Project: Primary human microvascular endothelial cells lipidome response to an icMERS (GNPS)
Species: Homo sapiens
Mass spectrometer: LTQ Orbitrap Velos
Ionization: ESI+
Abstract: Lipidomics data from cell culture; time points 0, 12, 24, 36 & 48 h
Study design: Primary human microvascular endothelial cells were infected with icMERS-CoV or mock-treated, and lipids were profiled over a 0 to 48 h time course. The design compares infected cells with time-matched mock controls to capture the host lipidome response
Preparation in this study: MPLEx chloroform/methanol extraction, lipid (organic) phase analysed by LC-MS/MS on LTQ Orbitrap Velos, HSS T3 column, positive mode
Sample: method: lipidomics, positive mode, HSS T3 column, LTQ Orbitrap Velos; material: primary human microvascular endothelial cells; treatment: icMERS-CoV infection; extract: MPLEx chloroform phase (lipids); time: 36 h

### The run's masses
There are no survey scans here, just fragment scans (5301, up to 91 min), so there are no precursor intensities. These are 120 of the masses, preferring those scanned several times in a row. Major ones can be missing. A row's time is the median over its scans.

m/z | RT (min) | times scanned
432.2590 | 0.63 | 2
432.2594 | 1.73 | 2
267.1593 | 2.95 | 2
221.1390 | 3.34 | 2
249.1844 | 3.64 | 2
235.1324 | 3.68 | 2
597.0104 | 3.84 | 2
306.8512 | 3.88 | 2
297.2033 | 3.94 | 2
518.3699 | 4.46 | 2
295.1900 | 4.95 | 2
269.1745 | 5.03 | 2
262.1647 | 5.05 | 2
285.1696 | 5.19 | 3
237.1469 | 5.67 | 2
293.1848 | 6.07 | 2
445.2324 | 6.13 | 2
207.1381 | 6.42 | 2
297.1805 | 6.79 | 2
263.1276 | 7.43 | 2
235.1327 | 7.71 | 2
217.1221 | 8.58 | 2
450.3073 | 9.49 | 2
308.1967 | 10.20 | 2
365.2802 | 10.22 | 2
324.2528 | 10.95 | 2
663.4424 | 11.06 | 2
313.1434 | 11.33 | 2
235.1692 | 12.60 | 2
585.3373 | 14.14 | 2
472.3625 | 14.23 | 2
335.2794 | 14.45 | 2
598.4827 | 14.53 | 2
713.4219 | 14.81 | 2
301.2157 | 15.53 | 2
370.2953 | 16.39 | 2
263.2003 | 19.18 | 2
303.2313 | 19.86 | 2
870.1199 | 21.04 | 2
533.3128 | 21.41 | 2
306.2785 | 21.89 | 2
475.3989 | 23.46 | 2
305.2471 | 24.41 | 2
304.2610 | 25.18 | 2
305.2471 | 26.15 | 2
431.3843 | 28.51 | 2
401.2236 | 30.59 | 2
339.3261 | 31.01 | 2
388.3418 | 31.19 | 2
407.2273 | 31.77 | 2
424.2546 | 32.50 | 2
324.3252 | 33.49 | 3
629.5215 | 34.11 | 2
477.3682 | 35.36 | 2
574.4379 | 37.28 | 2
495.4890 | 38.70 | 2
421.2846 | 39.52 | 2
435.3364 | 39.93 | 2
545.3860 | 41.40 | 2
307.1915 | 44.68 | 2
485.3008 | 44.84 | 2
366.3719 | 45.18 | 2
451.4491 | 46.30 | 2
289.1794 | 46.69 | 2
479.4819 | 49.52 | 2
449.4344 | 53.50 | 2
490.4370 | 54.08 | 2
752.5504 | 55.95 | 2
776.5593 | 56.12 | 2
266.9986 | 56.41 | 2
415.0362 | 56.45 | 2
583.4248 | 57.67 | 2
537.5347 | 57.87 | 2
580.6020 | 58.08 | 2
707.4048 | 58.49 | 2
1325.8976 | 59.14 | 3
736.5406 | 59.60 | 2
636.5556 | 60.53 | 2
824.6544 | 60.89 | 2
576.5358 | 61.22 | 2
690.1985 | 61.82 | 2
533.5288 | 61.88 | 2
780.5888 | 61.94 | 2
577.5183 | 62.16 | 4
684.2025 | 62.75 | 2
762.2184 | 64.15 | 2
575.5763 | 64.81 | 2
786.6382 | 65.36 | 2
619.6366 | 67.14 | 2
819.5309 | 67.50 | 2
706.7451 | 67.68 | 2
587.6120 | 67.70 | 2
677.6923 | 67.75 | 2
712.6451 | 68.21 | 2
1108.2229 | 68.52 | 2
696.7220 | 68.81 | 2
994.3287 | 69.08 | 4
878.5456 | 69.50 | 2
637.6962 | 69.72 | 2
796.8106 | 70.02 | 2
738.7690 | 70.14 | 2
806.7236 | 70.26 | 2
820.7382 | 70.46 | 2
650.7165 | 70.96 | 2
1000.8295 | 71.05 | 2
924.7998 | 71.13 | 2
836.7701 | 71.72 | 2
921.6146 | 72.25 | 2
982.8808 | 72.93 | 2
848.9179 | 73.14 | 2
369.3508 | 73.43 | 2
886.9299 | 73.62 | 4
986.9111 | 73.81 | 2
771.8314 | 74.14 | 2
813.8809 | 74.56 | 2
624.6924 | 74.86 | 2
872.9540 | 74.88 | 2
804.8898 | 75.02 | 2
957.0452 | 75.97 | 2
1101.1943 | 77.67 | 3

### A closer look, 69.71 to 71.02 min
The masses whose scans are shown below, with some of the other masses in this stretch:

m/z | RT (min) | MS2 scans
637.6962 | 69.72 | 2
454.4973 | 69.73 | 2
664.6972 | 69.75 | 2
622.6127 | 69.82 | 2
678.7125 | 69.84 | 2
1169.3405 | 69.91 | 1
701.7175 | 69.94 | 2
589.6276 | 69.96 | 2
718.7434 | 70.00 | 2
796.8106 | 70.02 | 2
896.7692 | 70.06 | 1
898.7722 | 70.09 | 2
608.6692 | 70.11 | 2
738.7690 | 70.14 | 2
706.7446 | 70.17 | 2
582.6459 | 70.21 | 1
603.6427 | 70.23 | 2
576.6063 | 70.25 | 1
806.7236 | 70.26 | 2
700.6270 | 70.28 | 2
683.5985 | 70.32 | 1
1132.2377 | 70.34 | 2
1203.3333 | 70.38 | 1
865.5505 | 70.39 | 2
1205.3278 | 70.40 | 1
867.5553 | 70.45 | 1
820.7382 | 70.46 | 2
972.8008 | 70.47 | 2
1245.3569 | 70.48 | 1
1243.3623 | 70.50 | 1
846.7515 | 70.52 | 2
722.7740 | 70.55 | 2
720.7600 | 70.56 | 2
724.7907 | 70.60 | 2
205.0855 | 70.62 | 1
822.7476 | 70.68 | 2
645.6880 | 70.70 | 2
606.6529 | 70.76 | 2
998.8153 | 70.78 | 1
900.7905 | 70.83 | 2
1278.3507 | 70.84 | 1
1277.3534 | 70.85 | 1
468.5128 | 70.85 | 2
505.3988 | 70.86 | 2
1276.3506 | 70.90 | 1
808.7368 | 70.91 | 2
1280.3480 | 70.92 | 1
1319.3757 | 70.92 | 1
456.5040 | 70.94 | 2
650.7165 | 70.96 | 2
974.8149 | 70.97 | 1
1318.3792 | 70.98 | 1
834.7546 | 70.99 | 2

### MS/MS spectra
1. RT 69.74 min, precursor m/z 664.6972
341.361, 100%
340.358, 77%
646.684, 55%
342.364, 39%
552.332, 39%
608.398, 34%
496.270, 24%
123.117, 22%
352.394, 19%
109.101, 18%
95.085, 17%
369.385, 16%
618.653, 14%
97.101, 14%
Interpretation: Fragments with one fitting formula: 123.117 C9H15+, 109.101 C8H13+, 97.101 C7H13+, 95.085 C7H11+. No confident formula. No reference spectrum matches.

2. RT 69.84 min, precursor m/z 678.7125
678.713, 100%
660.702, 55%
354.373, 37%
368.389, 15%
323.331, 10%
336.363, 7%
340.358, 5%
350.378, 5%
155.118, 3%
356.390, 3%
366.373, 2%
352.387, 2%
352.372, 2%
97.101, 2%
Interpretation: Ion formula C45H92NO2+; adduct and structure open.
Peak assignments: 323.331 C22H43O+ | 336.363 C23H46N+ | 340.358 C22H46NO+ | 350.378 C24H48N+ | 354.373 C23H48NO+ | 356.390 C23H50NO+ | 366.373 C24H48NO+ | 368.389 C24H50NO+ | 660.702 C45H90NO+ (H2O lost) | 678.713 precursor

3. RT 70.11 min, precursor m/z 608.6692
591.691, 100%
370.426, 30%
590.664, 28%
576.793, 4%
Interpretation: Ion formula probably C41H86NO+. This scan alone may not settle the call.

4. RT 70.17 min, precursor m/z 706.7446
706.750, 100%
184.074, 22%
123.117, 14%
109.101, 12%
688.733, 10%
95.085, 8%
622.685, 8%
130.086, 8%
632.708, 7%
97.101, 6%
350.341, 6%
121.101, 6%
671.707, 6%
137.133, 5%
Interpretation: Neutral losses: H2O to 688.733, H2O + NH3 to 671.707. Fragments with one fitting formula: 137.133 C10H17+, 130.086 C6H12NO2+, 123.117 C9H15+, 121.101 C9H13+, 109.101 C8H13+, 97.101 C7H13+, 95.085 C7H11+. No confident formula. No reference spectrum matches.

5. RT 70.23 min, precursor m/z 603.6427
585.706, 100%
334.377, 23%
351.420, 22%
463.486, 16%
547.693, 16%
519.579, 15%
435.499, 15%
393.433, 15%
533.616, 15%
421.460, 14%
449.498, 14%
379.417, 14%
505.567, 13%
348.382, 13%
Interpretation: Ion formula probably C42H83O+. This scan alone may not settle the call.

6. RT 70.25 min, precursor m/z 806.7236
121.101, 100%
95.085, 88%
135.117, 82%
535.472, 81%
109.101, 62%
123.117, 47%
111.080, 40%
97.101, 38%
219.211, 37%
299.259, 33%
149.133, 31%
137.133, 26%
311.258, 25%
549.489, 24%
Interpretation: Level 3: TG 47:2 | C50H92O6 | [M+NH4]+.
Peak assignments: 95.085 C7H11+ | 97.101 C7H13+ | 109.101 C8H13+ | 111.080 C7H11O+ | 121.101 C9H13+ | 123.117 C9H15+ | 135.117 C10H15+ | 137.133 C10H17+ | 149.133 C11H17+ | 219.211 C16H27+ | 299.259 C18H35O3+ | 311.258 C19H35O3+ | 535.472 C34H63O4+ | 549.489 C35H65O4+

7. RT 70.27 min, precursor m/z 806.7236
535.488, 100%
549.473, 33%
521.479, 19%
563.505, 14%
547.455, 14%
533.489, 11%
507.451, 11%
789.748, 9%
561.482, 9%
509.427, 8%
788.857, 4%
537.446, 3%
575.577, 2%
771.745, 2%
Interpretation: Ion formula probably C50H96NO6+.

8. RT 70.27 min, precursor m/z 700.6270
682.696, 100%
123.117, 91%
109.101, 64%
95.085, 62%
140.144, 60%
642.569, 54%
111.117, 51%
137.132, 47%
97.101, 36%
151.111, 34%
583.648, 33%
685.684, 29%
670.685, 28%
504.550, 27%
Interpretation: Ion formula probably C42H86NO4S+. This scan alone may not settle the call.
Peak assignments: 95.085 C7H11+ | 97.101 C7H13+ | 109.101 C8H13+ | 111.117 C8H15+ | 123.117 C9H15+ | 137.132 C10H17+ | 151.111 C10H15O+ | 504.550 C35H70N+

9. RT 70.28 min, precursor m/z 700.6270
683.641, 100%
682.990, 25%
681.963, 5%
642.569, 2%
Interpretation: Ion formula probably C42H86NO4S+. This scan alone may not settle the call. Much of the strong signal is not assigned to this ion.

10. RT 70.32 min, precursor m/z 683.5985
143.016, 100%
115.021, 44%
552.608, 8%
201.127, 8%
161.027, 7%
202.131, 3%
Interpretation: Likely formula C42H82O4S ([M+H]+, ion C42H83O4S+).
Chance of each structure for C42H82O4S [M+H]+: octadecyl 3-(3-octadecoxy-3-oxopropyl)sulfanylpropanoate, CCCCCCCCCCCCCCCCCCOC(=O)CCSCCC(=O)OCCCCCCCCCCCCCCCCCC: 0.45 | CC(C)CCCCCCCCCCCCCCCOC(=O)CCSCCC(=O)OCCCCCCCCCCCCCCCC(C)C: 0.04 | none of these: 0.51
Peak assignments: 115.021 C5H7OS+ | 143.016 C6H7O2S+ | 161.027 C6H9O3S+ | 201.127 C14H17O+

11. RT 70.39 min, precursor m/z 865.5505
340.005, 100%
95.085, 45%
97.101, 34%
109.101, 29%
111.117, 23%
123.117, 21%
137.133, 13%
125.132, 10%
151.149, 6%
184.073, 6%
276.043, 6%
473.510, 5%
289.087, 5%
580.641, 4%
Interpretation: Fragments with one fitting formula: 151.149 C11H19+, 137.133 C10H17+, 125.132 C9H17+, 123.117 C9H15+, 111.117 C8H15+, 109.101 C8H13+, 97.101 C7H13+, 95.085 C7H11+. No confident formula. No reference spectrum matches.

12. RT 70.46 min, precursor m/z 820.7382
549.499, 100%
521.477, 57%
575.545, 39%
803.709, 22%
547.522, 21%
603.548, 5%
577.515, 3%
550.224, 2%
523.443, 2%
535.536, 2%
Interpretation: Ion formula C51H98NO6+; adduct and structure open. This scan alone may not settle the call.

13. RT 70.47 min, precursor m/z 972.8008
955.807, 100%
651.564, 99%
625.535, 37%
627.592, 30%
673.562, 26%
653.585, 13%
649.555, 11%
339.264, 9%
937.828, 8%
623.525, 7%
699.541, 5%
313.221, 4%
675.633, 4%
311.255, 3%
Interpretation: Ion formula probably C63H106NO6+.

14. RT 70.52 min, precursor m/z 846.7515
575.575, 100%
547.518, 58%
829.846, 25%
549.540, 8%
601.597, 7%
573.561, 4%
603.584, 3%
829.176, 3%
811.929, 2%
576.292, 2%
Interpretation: Ion formula probably C53H100NO6+.
Peak assignments: 575.575 C39H75O2+

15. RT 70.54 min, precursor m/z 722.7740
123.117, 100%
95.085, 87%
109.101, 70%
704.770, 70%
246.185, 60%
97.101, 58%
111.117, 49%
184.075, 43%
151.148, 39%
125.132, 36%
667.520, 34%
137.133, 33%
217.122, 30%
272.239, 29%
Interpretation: Ranked ion formulas (unconfirmed): C48H100NO2+ 0.84. The first would be C48H96O2 as [M+NH4]+. If C48H100NO2+: peaks explained: 151.148 C11H19+, 137.133 C10H17+, 125.132 C9H17+, 123.117 C9H15+, 111.117 C8H15+, 109.101 C8H13+, 97.101 C7H13+, 95.085 C7H11+. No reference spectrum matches.

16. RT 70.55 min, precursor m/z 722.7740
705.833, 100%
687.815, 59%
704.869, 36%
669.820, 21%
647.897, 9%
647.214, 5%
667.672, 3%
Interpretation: Ion formula probably C48H100NO2+. This scan alone may not settle the call. Much of the strong signal is not assigned to this ion.

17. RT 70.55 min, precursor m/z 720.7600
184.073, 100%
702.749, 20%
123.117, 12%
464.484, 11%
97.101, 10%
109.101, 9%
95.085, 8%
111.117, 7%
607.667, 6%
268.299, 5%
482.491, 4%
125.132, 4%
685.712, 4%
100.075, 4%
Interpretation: Neutral losses: H2O to 702.749. Fragments with one fitting formula: 123.117 C9H15+, 111.117 C8H15+, 109.101 C8H13+, 97.101 C7H13+, 95.085 C7H11+. No confident formula. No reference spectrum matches.

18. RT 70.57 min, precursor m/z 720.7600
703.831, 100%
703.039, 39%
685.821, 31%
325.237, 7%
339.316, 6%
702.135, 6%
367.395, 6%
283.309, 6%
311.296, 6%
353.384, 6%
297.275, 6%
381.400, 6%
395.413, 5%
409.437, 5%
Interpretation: Ion formula probably C48H98NO2+. This scan alone may not settle the call. Much of the strong signal is not assigned to this ion.

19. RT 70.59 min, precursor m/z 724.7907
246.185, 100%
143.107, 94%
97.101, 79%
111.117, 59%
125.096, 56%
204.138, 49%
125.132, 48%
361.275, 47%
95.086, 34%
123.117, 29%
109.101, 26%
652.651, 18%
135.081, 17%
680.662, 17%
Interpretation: Fragments with one fitting formula: 143.107 C8H15O2+, 135.081 C9H11O+, 125.132 C9H17+, 125.096 C8H13O+, 123.117 C9H15+, 111.117 C8H15+, 109.101 C8H13+, 97.101 C7H13+, 95.086 C7H11+. No confident formula. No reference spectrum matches.

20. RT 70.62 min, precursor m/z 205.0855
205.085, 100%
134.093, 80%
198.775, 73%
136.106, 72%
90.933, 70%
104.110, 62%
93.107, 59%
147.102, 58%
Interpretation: Ion formula probably C12H13O3+. This scan alone may not settle the call.

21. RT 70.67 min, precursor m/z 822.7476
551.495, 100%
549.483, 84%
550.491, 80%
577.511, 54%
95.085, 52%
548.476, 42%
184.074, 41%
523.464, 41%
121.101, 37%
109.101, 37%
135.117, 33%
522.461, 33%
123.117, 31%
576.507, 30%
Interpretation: Fragments with one fitting formula: 135.117 C10H15+, 123.117 C9H15+, 121.101 C9H13+, 109.101 C8H13+, 95.085 C7H11+. No confident formula. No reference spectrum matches.

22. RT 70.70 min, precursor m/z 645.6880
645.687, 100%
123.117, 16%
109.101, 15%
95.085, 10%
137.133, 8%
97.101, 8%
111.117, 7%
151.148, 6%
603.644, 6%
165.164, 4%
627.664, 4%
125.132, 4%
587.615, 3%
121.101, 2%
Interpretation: Fragments with one fitting formula: 165.164 C12H21+, 151.148 C11H19+, 137.133 C10H17+, 125.132 C9H17+, 123.117 C9H15+, 121.101 C9H13+, 111.117 C8H15+, 109.101 C8H13+, 97.101 C7H13+, 95.085 C7H11+. Ranked ion formulas (unconfirmed): C45H89O+ 0.20. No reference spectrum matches.

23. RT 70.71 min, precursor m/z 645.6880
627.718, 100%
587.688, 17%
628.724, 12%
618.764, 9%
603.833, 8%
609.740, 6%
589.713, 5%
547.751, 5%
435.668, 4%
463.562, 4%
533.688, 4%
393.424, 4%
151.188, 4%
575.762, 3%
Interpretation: Likely inorganic or metal-containing ion.

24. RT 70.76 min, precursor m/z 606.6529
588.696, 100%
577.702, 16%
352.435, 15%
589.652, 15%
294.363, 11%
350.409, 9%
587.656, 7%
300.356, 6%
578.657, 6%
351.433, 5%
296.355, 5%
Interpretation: Likely inorganic or metal-containing ion. This scan alone may not settle the call.

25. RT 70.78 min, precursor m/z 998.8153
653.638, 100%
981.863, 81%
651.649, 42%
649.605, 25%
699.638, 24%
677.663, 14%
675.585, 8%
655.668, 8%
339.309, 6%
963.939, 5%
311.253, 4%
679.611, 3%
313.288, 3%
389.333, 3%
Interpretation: Ion formula C65H108NO6+; adduct and structure open. This scan alone may not settle the call.

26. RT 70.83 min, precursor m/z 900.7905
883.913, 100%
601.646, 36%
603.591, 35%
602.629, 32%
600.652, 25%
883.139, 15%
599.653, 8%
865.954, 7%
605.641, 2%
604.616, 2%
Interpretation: Ion formula probably C57H104NO6+. The selected precursor is its M+2 isotope peak.

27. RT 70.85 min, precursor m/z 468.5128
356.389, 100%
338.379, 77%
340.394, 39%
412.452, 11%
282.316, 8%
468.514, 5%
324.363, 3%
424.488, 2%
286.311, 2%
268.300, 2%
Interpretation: Ion formula probably C31H66NO+.
Peak assignments: 282.316 C19H40N+ | 338.379 C23H48N+ | 340.394 C23H50N+ | 356.389 C23H50NO+ | 412.452 C27H58NO+ (C4H8 lost) | 468.514 precursor

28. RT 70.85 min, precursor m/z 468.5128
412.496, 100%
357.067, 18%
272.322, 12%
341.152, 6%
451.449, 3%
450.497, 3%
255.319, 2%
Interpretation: Ion formula C31H66NO+; adduct and structure open. This scan alone may not settle the call. Much of the strong signal is not assigned to this ion.

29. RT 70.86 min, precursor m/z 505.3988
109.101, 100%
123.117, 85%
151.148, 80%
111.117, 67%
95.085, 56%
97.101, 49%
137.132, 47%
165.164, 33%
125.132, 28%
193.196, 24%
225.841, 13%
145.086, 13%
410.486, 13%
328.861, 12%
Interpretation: Fragments with one fitting formula: 165.164 C12H21+, 151.148 C11H19+, 145.086 C7H13O3+, 137.132 C10H17+, 125.132 C9H17+, 123.117 C9H15+, 111.117 C8H15+, 109.101 C8H13+, 97.101 C7H13+, 95.085 C7H11+. No confident formula. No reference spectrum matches.

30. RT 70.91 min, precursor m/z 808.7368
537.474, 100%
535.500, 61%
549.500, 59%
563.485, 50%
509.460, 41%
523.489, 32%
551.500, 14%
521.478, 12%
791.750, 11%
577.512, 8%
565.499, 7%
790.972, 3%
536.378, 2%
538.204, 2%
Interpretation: Ion formula C50H98NO6+; adduct and structure open.

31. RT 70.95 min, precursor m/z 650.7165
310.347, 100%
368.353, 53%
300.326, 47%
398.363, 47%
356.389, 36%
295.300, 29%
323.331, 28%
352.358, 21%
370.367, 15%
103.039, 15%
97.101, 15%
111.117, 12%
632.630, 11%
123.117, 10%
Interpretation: Ion formula probably C44H92NO+. This scan alone may not settle the call.
Peak assignments: 97.101 C7H13+ | 111.117 C8H15+ | 123.117 C9H15+ | 295.300 C20H39O+ | 300.326 C19H42NO+ | 310.347 C21H44N+ | 323.331 C22H43O+ | 356.389 C23H50NO+

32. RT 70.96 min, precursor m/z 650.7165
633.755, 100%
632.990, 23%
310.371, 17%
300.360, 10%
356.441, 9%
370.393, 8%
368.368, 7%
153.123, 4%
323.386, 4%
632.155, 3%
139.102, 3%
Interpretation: Ion formula probably C44H92NO+. This scan alone may not settle the call.

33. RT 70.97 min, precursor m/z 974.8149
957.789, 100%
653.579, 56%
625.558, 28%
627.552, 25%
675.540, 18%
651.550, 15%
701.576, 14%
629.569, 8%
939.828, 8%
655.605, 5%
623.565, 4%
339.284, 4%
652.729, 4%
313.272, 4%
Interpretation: Ion formula probably C63H108NO6+. This scan alone may not settle the call.
Peak assignments: 627.552 C45H71O+ | 629.569 C38H77O6+ | 701.576 C47H75NO3+• | 957.789 C63H105O6+ (NH3 lost)

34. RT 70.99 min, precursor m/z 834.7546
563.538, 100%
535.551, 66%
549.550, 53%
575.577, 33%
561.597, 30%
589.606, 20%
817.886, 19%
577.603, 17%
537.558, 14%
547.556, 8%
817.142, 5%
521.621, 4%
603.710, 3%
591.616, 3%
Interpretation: Ion formula probably C52H100NO6+.
Peak assignments: 561.597 C39H77O+ | 563.538 C37H71O3+ | 575.577 C39H75O2+

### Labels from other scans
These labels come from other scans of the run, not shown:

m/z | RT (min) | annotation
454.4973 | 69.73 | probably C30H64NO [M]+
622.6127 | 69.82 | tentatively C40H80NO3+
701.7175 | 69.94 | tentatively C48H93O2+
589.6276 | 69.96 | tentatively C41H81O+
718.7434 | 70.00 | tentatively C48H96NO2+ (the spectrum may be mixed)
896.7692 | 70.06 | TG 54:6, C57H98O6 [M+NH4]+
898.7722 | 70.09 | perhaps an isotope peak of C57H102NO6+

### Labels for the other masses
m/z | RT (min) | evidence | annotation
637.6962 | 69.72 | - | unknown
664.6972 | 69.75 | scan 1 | unknown
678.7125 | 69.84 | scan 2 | C45H92NO2+
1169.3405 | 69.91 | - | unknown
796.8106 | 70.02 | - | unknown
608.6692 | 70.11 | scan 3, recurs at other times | tentatively C41H86NO+ (perhaps background, or a peak's tail)
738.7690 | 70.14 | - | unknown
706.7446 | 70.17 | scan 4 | unknown
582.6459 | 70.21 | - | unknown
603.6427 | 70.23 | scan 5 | tentatively C42H83O+
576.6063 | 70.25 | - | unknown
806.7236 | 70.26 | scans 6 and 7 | TG 47:2, C50H92O6 [M+NH4]+
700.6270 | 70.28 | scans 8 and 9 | tentatively C42H86NO4S+
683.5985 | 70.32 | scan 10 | probably C42H82O4S [M+H]+
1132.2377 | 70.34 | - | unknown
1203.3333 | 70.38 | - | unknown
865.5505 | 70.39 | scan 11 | unknown
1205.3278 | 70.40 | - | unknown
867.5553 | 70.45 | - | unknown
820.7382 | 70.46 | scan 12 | probably C51H98NO6+
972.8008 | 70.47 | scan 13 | tentatively C63H106NO6+
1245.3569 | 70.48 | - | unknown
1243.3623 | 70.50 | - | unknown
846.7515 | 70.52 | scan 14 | tentatively C53H100NO6+
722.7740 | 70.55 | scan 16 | tentatively C48H100NO2+ (the spectrum may be mixed)
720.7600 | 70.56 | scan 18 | tentatively C48H98NO2+ (the spectrum may be mixed)
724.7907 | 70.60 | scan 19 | unknown
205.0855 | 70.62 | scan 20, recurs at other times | tentatively C12H13O3+ (perhaps background, or a peak's tail)
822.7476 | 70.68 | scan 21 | unknown
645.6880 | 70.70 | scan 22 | unknown
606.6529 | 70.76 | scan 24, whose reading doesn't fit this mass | unknown
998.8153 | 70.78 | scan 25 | probably C65H108NO6+
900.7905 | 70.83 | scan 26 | perhaps an isotope peak of C57H104NO6+
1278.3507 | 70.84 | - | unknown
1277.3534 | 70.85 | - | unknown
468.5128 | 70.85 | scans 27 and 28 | tentatively C31H66NO+
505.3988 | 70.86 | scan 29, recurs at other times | unknown (perhaps background, or a peak's tail)
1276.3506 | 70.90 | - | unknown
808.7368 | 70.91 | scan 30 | probably C50H98NO6+
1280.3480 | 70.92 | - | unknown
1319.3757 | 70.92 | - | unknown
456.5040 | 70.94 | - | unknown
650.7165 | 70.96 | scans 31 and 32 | tentatively C44H92NO+
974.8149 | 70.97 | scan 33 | tentatively C63H108NO6+
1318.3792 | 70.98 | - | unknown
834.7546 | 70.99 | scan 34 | tentatively C52H100NO6+